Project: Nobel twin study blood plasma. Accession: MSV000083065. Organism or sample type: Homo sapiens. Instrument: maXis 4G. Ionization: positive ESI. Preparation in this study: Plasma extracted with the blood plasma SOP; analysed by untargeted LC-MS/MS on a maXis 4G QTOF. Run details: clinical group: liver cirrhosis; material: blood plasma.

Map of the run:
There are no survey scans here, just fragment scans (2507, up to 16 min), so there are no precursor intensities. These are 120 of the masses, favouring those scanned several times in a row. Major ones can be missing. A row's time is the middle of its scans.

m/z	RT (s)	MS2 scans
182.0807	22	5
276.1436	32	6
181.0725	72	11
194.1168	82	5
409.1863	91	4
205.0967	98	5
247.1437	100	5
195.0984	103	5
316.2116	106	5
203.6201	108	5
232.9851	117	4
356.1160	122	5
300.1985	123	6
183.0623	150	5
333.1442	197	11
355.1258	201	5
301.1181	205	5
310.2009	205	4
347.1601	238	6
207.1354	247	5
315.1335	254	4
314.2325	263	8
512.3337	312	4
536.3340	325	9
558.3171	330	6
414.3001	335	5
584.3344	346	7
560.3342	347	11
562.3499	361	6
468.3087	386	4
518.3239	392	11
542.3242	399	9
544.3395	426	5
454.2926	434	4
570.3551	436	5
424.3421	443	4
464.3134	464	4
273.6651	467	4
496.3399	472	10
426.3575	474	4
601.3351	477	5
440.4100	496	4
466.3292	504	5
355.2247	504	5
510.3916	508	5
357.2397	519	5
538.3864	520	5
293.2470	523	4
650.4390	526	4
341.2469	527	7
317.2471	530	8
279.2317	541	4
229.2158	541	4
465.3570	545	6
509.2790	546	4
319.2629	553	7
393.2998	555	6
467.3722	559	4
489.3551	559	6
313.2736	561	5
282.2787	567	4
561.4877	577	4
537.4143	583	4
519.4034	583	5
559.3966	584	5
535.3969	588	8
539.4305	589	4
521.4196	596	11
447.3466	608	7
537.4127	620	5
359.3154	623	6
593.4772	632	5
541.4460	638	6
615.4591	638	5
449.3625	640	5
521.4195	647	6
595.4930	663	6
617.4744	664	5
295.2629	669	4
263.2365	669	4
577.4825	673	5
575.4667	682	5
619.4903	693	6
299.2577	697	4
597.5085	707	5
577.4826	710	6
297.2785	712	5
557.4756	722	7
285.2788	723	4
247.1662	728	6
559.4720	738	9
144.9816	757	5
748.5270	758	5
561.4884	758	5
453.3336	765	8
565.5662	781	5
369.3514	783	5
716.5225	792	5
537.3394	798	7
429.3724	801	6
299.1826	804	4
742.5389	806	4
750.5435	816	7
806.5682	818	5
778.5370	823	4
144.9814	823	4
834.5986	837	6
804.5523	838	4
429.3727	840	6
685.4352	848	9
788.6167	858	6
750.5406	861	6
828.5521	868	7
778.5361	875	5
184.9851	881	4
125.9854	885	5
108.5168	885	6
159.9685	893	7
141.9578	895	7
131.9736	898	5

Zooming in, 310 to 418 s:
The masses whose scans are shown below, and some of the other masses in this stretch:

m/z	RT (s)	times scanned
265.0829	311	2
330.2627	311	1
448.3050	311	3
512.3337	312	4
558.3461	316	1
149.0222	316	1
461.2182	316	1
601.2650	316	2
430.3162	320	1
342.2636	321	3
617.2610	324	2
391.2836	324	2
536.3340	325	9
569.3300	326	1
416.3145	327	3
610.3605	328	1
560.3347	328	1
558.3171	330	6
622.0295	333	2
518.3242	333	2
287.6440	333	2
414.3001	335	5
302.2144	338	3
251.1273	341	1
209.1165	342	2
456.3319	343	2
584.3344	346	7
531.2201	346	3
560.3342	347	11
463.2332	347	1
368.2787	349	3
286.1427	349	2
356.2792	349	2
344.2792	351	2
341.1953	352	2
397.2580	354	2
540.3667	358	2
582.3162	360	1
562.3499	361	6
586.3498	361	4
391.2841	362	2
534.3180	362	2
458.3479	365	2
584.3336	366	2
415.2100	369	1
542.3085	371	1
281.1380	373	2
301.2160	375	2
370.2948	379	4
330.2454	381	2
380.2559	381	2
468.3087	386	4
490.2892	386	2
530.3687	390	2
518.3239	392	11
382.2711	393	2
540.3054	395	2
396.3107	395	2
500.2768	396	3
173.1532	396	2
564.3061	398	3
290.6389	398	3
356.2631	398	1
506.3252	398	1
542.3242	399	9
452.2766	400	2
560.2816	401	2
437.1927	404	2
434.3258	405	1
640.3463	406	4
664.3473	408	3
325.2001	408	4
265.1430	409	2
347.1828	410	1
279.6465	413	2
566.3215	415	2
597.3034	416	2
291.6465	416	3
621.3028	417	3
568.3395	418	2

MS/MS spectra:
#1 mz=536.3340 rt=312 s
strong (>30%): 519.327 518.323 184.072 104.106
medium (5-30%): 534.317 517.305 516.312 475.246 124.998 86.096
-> Likely formula C26H50NO8P ([M+H]+, ion C26H51NO8P+). Likely class: Glycerophospholipids.
Peak formulas, by exact mass: 86.096 = C5H12N+; 104.106 = C5H14NO+; 184.072 = C5H15NO4P+; 518.323 = C26H49NO7P+ (loss of H2O)

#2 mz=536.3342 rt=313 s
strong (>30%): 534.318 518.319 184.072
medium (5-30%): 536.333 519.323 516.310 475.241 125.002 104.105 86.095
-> Ion formula C26H51NO8P+; adduct and structure open. A better scan would help confirm this.

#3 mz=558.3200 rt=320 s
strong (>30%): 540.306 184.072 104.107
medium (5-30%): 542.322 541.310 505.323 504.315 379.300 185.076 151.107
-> Appears at about the same time as scan 1, and the two masses fit one molecule, C26H50NO8P, as [M+H]+ there and [M+Na]+ here. Going by this scan only: Likely formula C28H48NO8P ([M+H]+, ion C28H49NO8P+). A better scan would help confirm this.
Peak formulas, by exact mass: 104.107 = C5H14NO+; 184.072 = C5H15NO4P+; 540.306 = C28H47NO7P+ (loss of H2O)

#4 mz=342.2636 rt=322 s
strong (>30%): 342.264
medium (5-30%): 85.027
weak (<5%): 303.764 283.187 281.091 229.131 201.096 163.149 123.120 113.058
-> Ion formula probably C19H36NO4+. Likely class: Fatty Acyls.
Peak formulas, by exact mass: 85.027 = C4H5O2+; 113.058 = C6H9O2+; 342.264 = precursor

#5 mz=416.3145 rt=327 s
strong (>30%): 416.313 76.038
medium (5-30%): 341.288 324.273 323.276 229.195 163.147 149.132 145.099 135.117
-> Ion formula C26H42NO3+; adduct and structure open.

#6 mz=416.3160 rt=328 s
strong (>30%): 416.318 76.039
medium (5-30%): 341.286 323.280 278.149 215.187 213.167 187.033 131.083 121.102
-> Small ions: 76.039 C2H6NO2+.

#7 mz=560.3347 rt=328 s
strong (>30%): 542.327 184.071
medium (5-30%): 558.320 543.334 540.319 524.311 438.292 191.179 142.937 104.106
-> Likely the lipid PC 20:3 (C28H50NO8P, [M+H]+).

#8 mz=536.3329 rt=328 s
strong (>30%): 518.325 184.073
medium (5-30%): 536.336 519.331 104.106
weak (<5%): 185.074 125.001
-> Likely formula C26H50NO8P ([M+H]+, ion C26H51NO8P+). Likely class: Glycerophospholipids. A better scan would help confirm this.
Peak formulas, by exact mass: 104.106 = C5H14NO+; 184.073 = C5H15NO4P+; 536.336 = precursor

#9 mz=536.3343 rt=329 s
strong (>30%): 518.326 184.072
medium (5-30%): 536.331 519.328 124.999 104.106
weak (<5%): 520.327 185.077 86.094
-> Likely formula C26H50NO8P ([M+H]+, ion C26H51NO8P+). Likely class: Glycerophospholipids.
Peak formulas, by exact mass: 104.106 = C5H14NO+; 124.999 = C2H6O4P+; 184.072 = C5H15NO4P+; 536.331 = precursor

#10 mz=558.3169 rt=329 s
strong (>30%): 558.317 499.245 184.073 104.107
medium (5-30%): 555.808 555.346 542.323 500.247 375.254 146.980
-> This mass peaks at the same time as that of scan 1, and together they fit one molecule, C26H50NO8P, as [M+H]+ there and [M+Na]+ here. Without that clue: Small ions: 104.107 C5H14NO+. Often a marker: 104.107 (choline); isomers are possible.

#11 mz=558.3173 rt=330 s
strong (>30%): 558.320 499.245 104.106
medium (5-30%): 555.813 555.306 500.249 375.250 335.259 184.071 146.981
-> This mass peaks at the same time as that of scan 1, and the two masses fit one molecule, C26H50NO8P, as [M+H]+ there and [M+Na]+ here. Without that clue: Small ions: 104.106 C5H14NO+. Often a marker: 104.106 (choline); isomers are possible.

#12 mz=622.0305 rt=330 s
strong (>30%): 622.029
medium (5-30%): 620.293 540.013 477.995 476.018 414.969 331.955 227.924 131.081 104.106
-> Small ions: 131.081 C5H11N2O2+, 104.106 C5H14NO+. Often a marker: 104.106 (choline); isomers are possible.

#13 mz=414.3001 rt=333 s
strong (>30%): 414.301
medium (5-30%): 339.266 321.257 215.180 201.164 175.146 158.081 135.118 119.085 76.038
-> Mass differences fit C2H5NO2 to 339.266. Small ions: 158.081 C7H12NO3+, 119.085 C9H11+.

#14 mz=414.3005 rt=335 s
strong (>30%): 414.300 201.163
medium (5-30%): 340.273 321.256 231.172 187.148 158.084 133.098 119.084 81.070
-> Ion formula C26H40NO3+; adduct and structure open.

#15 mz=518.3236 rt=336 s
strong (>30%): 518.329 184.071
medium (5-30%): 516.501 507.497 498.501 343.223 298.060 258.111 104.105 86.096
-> [M+H]+ of LPC 18:3, C26H48NO7P (rule-based lipid annotation).
Peak formulas, by exact mass: 86.096 = C5H12N+; 258.111 = C15H16NO3+; 343.223 = C15H36O6P+

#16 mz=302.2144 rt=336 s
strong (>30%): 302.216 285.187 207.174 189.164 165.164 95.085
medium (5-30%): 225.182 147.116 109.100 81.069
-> Ion formula C16H32NO2S+; adduct and structure open.
Peak formulas, by exact mass: 81.069 = C6H9+; 95.085 = C7H11+; 109.100 = C8H13+; 147.116 = C11H15+; 189.164 = C14H21+; 207.174 = C14H23O+; 285.187 = C16H29O2S+ (loss of NH3); 302.216 = precursor

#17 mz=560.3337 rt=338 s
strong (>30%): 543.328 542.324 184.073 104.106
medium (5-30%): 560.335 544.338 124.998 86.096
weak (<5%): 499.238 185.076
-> Likely the lipid LPC 20:4;O (C28H50NO8P, [M+H]+).
Peak formulas, by exact mass: 86.096 = C5H12N+; 104.106 = C5H14NO+; 124.998 = C2H6O4P+; 184.073 = C5H15NO4P+; 542.324 = C28H49NO7P+ (loss of H2O); 560.335 = precursor

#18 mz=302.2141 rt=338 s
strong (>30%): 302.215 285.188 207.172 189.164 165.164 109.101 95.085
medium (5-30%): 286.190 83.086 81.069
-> Ion formula C16H32NO2S+; adduct and structure open.
Peak formulas, by exact mass: 81.069 = C6H9+; 83.086 = C6H11+; 95.085 = C7H11+; 109.101 = C8H13+; 189.164 = C14H21+; 207.172 = C14H23O+; 285.188 = C16H29O2S+ (loss of NH3); 302.215 = precursor

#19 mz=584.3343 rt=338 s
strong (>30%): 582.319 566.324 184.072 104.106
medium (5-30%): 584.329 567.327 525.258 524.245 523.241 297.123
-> Likely formula C30H50NO8P ([M+H]+, ion C30H51NO8P+). Likely class: Glycerophospholipids.
Peak formulas, by exact mass: 104.106 = C5H14NO+; 184.072 = C5H15NO4P+; 297.123 = C15H22O4P+; 525.258 = C27H42O8P+ (loss of C3H9N); 566.324 = C30H49NO7P+ (loss of H2O); 584.329 = precursor

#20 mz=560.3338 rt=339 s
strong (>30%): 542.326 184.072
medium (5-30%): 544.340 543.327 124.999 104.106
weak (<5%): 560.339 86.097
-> Ion formula C28H51NO8P+; adduct and structure open. A better scan would help confirm this.

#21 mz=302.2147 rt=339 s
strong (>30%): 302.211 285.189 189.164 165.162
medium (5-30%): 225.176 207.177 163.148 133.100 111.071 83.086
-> Ion formula probably C16H32NO2S+. A better scan would help confirm this.

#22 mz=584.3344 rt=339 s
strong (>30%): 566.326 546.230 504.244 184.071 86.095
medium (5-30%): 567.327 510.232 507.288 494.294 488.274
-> Ion formula probably C30H51NO8P+.

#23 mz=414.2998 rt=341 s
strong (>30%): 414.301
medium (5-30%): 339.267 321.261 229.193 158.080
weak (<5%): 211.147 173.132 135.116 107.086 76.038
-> Mass differences fit C2H5NO2 to 339.267. Small ions: 173.132 C13H17+, 158.080 C7H12NO3+, 135.116 C10H15+, 76.038 C2H6NO2+.

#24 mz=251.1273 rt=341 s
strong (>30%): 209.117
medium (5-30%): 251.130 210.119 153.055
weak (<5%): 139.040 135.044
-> Ion formula C14H19O4+; adduct and structure open.
Chance of each structure: CCCCCc1oc(CCC(=O)O)c(C(=O)O)c1C as [M+H-H2O]+ (0.12); (7-methoxy-2,2-dimethyl-3,4-dihydrochromen-6-yl) acetate, COc1cc2c(cc1OC(C)=O)CCC(C)(C)O2 as [M+H]+ (0.10); something else (0.78)
Peak formulas, by exact mass: 135.044 = C8H7O2+; 209.117 = C12H17O3+ (loss of C2H2O)

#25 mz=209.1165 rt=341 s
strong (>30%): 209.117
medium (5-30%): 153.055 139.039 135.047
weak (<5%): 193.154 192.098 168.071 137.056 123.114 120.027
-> Ion formula C12H17O3+; adduct and structure open. A better scan would help confirm this.

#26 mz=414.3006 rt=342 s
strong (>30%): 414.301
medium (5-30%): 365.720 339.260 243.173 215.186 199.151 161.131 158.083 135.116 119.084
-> Ion formula probably C26H40NO3+.

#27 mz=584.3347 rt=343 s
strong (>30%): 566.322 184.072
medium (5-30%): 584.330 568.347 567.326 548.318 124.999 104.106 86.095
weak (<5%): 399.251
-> Likely formula C30H50NO8P ([M+H]+, ion C30H51NO8P+). Likely class: Glycerophospholipids.
Peak formulas, by exact mass: 86.095 = C5H12N+; 104.106 = C5H14NO+; 124.999 = C2H6O4P+; 184.072 = C5H15NO4P+; 566.322 = C30H49NO7P+ (loss of H2O); 584.330 = precursor

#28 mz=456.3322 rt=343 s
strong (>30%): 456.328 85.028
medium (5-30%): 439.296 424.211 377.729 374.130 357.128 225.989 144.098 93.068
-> Ion formula probably C25H46NO6+.

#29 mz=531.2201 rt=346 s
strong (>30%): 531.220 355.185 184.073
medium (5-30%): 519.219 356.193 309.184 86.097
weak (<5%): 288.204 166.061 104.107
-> Small ions: 104.107 C5H14NO+.

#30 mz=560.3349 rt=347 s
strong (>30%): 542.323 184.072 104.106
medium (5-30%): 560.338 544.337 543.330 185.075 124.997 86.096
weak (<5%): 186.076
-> Likely the lipid LPC 20:4;O (C28H50NO8P, [M+H]+).
Peak formulas, by exact mass: 86.096 = C5H12N+; 104.106 = C5H14NO+; 184.072 = C5H15NO4P+; 542.323 = C28H49NO7P+ (loss of H2O); 543.330 = C28H50NO7P+•; 560.338 = precursor

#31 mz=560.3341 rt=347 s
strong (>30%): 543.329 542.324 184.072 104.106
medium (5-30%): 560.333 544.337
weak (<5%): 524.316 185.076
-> Likely the lipid LPC 20:4;O (C28H50NO8P, [M+H]+).
Peak formulas, by exact mass: 104.106 = C5H14NO+; 184.072 = C5H15NO4P+; 542.324 = C28H49NO7P+ (loss of H2O); 560.333 = precursor

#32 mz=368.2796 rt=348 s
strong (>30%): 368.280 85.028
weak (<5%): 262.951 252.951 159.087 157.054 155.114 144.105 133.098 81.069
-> Small ions: 85.028 C4H5O2+.

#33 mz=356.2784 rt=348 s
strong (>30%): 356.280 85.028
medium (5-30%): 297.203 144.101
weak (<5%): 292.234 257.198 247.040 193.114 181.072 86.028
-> Level 3: CAR 13:1 | C20H37NO4 | [M+H]+.
Peak formulas, by exact mass: 85.028 = C4H5O2+; 144.101 = C7H14NO2+; 356.280 = precursor

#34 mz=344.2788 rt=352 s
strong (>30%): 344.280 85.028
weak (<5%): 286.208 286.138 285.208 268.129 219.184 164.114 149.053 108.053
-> Ion formula C19H38NO4+; adduct and structure open. Likely class: Fatty Acyls.
Peak formulas, by exact mass: 85.028 = C4H5O2+; 344.280 = precursor

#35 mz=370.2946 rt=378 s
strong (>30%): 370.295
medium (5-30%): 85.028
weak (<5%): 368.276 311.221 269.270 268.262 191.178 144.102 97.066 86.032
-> CAR 14:1, C21H39NO4, [M+H]+; acylcarnitine by its class-specific fragments.
Peak formulas, by exact mass: 85.028 = C4H5O2+; 144.102 = C7H14NO2+; 191.178 = C14H23+; 268.262 = C17H34NO+; 311.221 = C18H31O4+ (loss of C3H9N); 370.295 = precursor

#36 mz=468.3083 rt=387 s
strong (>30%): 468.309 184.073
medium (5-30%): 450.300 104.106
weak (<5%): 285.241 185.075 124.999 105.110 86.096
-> Lipid: LPC 14:0 (C22H46NO7P, [M+H]+).
Peak formulas, by exact mass: 86.096 = C5H12N+; 104.106 = C5H14NO+; 124.999 = C2H6O4P+; 184.073 = C5H15NO4P+; 468.309 = precursor

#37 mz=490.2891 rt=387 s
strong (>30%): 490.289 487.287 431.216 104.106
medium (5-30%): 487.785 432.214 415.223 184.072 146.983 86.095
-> Comes out with scan 36, and the two masses fit one molecule, C22H46NO7P, as [M+H]+ there and [M+Na]+ here. [M+Na]+ of LPC 14:0, C22H46NO7P.
Peak formulas, by exact mass: 104.106 = C5H14NO+; 146.983 = C4H4O4P+; 431.216 = C19H37NaO7P+ (loss of C3H9N); 490.289 = precursor

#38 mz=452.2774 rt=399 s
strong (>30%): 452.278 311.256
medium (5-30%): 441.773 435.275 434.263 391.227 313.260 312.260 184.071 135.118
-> Precursor ion composition C21H43NO7P+; no structure assigned.
Peak formulas, by exact mass: 311.256 = C19H35O3+; 434.263 = C21H41NO6P+ (loss of H2O); 452.278 = precursor

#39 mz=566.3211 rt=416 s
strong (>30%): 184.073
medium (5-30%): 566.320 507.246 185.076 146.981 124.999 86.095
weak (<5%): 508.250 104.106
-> Ion formula C28H50NNaO7P+; adduct and structure open. Likely class: Glycerophospholipids.
Peak formulas, by exact mass: 86.095 = C5H12N+; 146.981 = C2H5NaO4P+; 507.246 = C25H41NaO7P+ (loss of C3H9N); 566.320 = precursor

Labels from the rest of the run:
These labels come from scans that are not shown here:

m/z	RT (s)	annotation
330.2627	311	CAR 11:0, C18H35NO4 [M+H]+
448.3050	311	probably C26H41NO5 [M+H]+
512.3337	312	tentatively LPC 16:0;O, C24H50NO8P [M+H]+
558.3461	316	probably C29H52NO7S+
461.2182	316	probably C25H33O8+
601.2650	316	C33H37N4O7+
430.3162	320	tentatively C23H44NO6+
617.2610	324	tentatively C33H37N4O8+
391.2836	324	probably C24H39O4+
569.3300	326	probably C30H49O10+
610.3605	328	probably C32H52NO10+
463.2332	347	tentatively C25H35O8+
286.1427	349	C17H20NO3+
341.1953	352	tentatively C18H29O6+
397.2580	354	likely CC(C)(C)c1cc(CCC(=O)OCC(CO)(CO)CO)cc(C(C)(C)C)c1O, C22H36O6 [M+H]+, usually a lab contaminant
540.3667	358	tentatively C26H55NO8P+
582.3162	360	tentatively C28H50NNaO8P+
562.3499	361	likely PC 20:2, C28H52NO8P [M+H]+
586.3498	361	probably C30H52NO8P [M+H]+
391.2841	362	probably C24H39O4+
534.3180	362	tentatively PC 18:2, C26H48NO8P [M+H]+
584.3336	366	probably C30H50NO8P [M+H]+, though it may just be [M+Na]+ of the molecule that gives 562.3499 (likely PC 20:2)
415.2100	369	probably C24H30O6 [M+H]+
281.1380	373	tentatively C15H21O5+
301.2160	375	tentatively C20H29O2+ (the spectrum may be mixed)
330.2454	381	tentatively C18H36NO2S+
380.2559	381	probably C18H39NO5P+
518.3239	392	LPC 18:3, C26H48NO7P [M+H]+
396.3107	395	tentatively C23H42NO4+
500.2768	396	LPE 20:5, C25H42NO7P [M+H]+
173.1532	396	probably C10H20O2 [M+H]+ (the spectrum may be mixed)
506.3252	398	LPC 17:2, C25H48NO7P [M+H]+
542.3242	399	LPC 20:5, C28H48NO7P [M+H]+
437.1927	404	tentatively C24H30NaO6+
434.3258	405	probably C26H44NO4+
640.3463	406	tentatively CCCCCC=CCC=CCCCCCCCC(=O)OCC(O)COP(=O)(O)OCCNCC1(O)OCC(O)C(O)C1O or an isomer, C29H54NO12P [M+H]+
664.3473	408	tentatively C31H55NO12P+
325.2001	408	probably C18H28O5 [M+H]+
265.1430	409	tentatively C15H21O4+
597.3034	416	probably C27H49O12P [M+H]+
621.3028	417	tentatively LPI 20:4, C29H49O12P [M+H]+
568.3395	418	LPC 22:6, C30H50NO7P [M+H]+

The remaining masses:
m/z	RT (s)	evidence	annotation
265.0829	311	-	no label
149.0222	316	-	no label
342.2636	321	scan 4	tentatively C19H36NO4+
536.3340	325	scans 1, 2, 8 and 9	probably C26H50NO8P [M+H]+
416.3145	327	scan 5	probably C26H42NO3+
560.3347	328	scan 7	likely PC 20:3, C28H50NO8P [M+H]+
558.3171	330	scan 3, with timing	probably C28H48NO8P [M+H]+, though it may just be [M+Na]+ of the molecule that gives 536.3340 (C26H50NO8P)
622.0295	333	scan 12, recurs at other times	no label (perhaps background, or a peak's tail)
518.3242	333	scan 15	LPC 18:3, C26H48NO7P [M+H]+
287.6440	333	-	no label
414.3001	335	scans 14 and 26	probably C26H40NO3+
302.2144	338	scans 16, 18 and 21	C16H32NO2S+
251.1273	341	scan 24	C14H19O4+
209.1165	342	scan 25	probably C12H17O3+
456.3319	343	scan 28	tentatively C25H46NO6+
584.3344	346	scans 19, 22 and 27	probably C30H50NO8P [M+H]+
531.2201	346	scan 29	no label
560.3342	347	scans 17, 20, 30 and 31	likely LPC 20:4;O, C28H50NO8P [M+H]+
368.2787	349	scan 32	no label
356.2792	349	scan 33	CAR 13:1, C20H37NO4 [M+H]+
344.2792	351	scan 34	C19H38NO4+
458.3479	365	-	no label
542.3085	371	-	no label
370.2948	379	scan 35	CAR 14:1, C21H39NO4 [M+H]+
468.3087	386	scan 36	LPC 14:0, C22H46NO7P [M+H]+
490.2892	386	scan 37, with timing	probably [M+Na]+ of the molecule that gives 468.3087 (LPC 14:0)
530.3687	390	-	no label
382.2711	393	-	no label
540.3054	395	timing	probably [M+Na]+ of the molecule that gives 518.3239 (LPC 18:3)
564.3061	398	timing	probably [M+Na]+ of the molecule that gives 542.3242 (LPC 20:5)
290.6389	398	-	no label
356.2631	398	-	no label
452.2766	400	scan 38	C21H43NO7P+
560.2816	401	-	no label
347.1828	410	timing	probably [M+Na]+ of the molecule that gives 325.2001 (C18H28O5)
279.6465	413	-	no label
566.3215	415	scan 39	C28H50NNaO7P+
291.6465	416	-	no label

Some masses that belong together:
- At 386 s, 2 masses probably come from one molecule, LPC 14:0 (C22H46NO7P): 468.3087 [M+H]+ and 490.2892 [M+Na]+.
- At 392 s, 2 masses probably come from one molecule, LPC 18:3 (C26H48NO7P): 518.3239 [M+H]+ and 540.3054 [M+Na]+.
- At 399 s, 2 masses probably come from one molecule, LPC 20:5 (C28H48NO7P): 542.3242 [M+H]+ and 564.3061 [M+Na]+.
- At 408 s, 2 masses probably come from one molecule, C18H28O5: 325.2001 [M+H]+ and 347.1828 [M+Na]+.